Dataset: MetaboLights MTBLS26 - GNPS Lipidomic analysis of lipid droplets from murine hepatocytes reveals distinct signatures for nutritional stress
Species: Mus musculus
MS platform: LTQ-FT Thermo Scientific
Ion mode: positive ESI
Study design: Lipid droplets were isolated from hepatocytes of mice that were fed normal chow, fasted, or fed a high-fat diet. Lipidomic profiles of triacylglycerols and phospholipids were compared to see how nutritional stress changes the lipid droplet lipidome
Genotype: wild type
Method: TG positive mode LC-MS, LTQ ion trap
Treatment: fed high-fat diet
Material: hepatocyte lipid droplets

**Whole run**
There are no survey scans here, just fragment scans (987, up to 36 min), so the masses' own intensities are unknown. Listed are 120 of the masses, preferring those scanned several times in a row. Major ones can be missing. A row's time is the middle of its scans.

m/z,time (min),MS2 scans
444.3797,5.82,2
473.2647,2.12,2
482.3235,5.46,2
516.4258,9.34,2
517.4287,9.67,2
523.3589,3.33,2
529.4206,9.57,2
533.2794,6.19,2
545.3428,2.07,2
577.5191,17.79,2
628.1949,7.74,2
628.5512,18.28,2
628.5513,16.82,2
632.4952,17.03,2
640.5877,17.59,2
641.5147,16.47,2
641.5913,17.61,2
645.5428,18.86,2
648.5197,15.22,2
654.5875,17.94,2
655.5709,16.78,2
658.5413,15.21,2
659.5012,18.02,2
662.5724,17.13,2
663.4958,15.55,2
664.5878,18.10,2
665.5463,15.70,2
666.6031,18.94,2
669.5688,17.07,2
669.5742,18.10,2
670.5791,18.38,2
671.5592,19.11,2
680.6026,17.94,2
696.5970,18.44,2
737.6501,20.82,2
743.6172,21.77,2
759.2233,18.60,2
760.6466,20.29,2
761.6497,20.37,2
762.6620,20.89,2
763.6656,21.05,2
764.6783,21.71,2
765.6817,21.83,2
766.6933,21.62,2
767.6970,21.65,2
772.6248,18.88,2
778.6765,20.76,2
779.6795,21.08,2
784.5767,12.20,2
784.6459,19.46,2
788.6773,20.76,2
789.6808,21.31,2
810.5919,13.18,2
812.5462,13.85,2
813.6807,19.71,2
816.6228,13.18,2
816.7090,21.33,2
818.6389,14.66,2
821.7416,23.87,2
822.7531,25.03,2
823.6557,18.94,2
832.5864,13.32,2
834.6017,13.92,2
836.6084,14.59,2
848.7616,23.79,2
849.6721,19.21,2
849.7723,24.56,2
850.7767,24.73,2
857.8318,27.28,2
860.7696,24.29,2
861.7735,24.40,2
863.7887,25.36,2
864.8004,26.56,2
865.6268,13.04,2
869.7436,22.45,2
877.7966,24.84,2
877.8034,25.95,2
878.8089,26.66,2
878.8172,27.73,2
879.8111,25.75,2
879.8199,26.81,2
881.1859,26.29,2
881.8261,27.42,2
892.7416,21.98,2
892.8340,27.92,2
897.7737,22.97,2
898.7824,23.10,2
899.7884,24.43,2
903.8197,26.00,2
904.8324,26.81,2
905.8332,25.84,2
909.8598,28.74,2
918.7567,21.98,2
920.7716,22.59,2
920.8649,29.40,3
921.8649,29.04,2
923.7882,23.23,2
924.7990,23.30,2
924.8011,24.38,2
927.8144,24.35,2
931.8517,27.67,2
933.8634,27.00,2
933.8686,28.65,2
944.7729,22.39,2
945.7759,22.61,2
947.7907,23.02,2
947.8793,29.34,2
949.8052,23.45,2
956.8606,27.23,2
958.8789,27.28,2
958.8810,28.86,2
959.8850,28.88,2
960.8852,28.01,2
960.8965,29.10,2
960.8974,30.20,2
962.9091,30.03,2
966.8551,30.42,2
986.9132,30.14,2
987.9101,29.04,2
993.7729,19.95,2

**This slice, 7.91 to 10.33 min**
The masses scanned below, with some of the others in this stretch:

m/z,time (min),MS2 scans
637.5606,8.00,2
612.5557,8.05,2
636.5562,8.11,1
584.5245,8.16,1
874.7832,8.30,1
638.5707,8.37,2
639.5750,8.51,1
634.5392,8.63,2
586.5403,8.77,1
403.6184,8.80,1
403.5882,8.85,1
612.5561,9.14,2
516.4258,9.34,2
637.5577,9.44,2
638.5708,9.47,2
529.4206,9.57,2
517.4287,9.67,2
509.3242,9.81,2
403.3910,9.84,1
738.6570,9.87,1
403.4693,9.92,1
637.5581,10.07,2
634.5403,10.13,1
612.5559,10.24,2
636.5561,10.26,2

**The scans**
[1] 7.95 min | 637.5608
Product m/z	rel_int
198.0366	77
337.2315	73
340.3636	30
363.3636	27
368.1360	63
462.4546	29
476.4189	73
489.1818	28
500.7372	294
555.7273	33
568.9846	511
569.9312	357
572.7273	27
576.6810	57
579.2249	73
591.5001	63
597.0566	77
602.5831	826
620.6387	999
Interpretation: Reads as inorganic or metal-containing ion. (p = 0.65)

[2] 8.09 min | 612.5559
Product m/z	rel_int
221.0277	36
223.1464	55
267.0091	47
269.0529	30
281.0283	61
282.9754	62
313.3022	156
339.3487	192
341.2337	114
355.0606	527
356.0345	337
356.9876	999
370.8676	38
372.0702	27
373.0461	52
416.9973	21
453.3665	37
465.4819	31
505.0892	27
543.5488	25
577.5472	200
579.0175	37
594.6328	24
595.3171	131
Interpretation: Best ion formula, uncertain: C37H74NO5+. A better scan would help confirm this. Some main peaks are unassigned, so the spectrum may be mixed.

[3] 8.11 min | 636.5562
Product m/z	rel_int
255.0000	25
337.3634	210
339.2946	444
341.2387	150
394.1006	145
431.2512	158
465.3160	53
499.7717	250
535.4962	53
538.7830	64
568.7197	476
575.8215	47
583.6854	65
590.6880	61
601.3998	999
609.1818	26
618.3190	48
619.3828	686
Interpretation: Best ion formula, uncertain: C39H74NO5+. Some main peaks are unassigned, so the spectrum may be mixed.

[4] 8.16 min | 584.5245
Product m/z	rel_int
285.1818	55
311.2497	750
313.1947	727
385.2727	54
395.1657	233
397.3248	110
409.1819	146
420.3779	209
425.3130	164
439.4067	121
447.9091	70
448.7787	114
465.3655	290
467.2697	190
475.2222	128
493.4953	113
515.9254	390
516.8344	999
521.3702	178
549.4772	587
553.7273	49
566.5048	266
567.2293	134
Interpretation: Best ion formula, uncertain: C35H70NO5+. A better scan would help confirm this. Some main peaks are unassigned, so the spectrum may be mixed.

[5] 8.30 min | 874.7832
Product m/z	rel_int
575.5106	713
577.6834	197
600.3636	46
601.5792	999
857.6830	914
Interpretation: Best ion formula, uncertain: C55H104NO6+. (p = 0.72).
Peaks: 601.5792: C37H77O5+

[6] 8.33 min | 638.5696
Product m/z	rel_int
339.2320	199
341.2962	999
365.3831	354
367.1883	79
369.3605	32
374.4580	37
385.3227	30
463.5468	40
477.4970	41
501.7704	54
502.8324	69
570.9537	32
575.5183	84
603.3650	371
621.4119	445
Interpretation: Best ion formula, uncertain: C39H76NO5+. A better scan would help confirm this. Some main peaks are unassigned, so the spectrum may be mixed.

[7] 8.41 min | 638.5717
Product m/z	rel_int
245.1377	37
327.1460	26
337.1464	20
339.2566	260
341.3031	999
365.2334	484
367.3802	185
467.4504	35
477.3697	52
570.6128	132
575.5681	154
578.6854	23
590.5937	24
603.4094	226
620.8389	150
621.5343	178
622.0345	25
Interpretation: Best ion formula, uncertain: C39H76NO5+. A better scan would help confirm this.

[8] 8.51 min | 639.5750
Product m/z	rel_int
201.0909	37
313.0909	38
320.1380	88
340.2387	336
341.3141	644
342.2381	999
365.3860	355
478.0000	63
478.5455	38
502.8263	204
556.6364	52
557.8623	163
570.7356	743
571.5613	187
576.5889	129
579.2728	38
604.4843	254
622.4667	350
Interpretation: Best ion formula, uncertain: C39H76NO5+. What was isolated is the M+1 isotope of that ion.

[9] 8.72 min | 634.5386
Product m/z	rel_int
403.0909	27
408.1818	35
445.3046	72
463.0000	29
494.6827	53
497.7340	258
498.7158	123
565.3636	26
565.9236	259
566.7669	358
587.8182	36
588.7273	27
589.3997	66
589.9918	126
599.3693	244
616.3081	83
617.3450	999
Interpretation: Best ion formula, uncertain: C37H73NNaO5+. Another ion of the same compound would help confirm this. Some main peaks are unassigned, so the spectrum may be mixed.

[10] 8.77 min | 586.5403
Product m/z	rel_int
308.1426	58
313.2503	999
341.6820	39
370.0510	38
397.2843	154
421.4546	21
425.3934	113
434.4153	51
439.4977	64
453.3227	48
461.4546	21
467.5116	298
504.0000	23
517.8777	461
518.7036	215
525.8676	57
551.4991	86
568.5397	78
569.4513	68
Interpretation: Best ion formula, uncertain: C35H72NO5+.

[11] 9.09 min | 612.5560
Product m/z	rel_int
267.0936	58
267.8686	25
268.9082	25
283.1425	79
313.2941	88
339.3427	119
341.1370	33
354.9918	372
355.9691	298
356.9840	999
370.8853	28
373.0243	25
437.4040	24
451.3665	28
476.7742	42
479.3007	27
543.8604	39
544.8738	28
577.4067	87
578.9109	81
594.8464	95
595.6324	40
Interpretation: Best ion formula, uncertain: C37H74NO5+. A better scan would help confirm this. Some main peaks are unassigned, so the spectrum may be mixed.

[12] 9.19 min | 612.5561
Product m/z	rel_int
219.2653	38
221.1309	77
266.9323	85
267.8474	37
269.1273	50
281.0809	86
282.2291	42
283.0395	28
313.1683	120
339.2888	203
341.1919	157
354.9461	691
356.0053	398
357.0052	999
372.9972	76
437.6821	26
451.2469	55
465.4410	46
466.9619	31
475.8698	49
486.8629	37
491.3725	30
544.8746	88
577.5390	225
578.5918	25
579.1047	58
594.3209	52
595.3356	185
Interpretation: Best ion formula, uncertain: C37H74NO5+. Some main peaks are unassigned, so the spectrum may be mixed.

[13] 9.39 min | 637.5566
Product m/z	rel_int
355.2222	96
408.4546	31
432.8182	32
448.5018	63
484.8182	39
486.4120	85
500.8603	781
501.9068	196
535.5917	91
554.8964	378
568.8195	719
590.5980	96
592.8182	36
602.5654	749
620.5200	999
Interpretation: Reads as inorganic or metal-containing ion. (p = 0.65)

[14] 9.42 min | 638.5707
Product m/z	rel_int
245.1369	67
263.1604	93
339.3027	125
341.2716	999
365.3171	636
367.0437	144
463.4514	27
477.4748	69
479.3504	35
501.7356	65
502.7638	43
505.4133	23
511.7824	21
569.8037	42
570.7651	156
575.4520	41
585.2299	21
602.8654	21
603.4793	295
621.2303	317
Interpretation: Best ion formula, uncertain: C39H76NO5+. A better scan would help confirm this.

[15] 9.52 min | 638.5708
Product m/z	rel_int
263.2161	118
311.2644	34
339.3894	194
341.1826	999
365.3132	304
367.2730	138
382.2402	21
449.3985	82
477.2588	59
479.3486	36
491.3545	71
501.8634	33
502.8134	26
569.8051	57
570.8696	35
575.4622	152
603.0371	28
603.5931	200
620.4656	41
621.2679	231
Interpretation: Best ion formula, uncertain: C39H76NO5+. Some main peaks are unassigned, so the spectrum may be mixed.

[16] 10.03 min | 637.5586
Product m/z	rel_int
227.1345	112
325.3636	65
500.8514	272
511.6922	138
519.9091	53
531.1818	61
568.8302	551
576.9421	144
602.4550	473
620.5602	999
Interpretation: Reads as inorganic or metal-containing ion. (p = 0.65)

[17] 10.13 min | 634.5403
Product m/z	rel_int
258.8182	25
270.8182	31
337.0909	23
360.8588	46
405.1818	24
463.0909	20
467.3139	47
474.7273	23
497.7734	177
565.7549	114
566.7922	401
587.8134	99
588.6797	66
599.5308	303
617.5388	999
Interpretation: Reads as inorganic or metal-containing ion. (p = 0.65)

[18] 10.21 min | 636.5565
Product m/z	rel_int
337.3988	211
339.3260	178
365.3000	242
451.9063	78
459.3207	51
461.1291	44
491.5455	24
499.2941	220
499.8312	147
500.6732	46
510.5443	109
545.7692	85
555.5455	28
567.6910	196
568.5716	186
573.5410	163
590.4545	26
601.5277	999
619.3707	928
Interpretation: Best ion formula, uncertain: C39H74NO5+. Some main peaks are unassigned, so the spectrum may be mixed.

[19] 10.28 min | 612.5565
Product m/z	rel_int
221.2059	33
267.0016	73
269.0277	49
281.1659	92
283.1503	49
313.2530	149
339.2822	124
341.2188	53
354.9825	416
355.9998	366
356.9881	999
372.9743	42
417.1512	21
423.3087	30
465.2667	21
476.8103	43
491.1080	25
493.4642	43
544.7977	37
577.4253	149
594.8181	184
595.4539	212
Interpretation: Best ion formula, uncertain: C37H74NO5+. Some main peaks are unassigned, so the spectrum may be mixed.

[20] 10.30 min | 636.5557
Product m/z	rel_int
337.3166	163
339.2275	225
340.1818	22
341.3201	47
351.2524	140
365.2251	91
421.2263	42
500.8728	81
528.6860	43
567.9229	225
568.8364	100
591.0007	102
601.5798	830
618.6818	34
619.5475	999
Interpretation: Best ion formula, uncertain: C39H74NO5+. A better scan would help confirm this. Some main peaks are unassigned, so the spectrum may be mixed.

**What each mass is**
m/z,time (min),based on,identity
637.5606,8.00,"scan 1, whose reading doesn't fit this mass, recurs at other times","not assigned (perhaps background, or a peak's tail)"
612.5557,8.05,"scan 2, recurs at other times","tentatively C37H74NO5+ (the spectrum may be mixed) (perhaps background, or a peak's tail)"
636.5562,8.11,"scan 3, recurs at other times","tentatively C39H74NO5+ (the spectrum may be mixed) (perhaps background, or a peak's tail)"
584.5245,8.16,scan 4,tentatively C35H70NO5+ (the spectrum may be mixed)
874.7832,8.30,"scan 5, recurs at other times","tentatively C55H104NO6+ (perhaps background, or a peak's tail)"
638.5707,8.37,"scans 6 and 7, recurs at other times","tentatively C39H76NO5+ (the spectrum may be mixed) (perhaps background, or a peak's tail)"
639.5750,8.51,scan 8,perhaps an isotope peak of C39H76NO5+
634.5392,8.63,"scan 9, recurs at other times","tentatively C37H73NNaO5+ (the spectrum may be mixed) (perhaps background, or a peak's tail)"
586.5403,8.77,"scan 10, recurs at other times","tentatively C35H72NO5+ (perhaps background, or a peak's tail)"
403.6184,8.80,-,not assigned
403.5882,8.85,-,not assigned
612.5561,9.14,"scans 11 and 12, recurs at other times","tentatively C37H74NO5+ (the spectrum may be mixed) (perhaps background, or a peak's tail)"
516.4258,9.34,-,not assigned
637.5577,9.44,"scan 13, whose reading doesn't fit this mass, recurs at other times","not assigned (perhaps background, or a peak's tail)"
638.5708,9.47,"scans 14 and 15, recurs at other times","tentatively C39H76NO5+ (perhaps background, or a peak's tail)"
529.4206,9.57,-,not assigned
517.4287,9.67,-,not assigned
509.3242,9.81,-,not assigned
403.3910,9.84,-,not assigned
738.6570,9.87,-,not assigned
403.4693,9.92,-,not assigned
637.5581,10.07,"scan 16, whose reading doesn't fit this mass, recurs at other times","not assigned (perhaps background, or a peak's tail)"
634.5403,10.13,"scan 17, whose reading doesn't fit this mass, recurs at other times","not assigned (perhaps background, or a peak's tail)"
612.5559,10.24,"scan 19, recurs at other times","tentatively C37H74NO5+ (the spectrum may be mixed) (perhaps background, or a peak's tail)"
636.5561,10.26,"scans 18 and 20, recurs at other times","tentatively C39H74NO5+ (the spectrum may be mixed) (perhaps background, or a peak's tail)"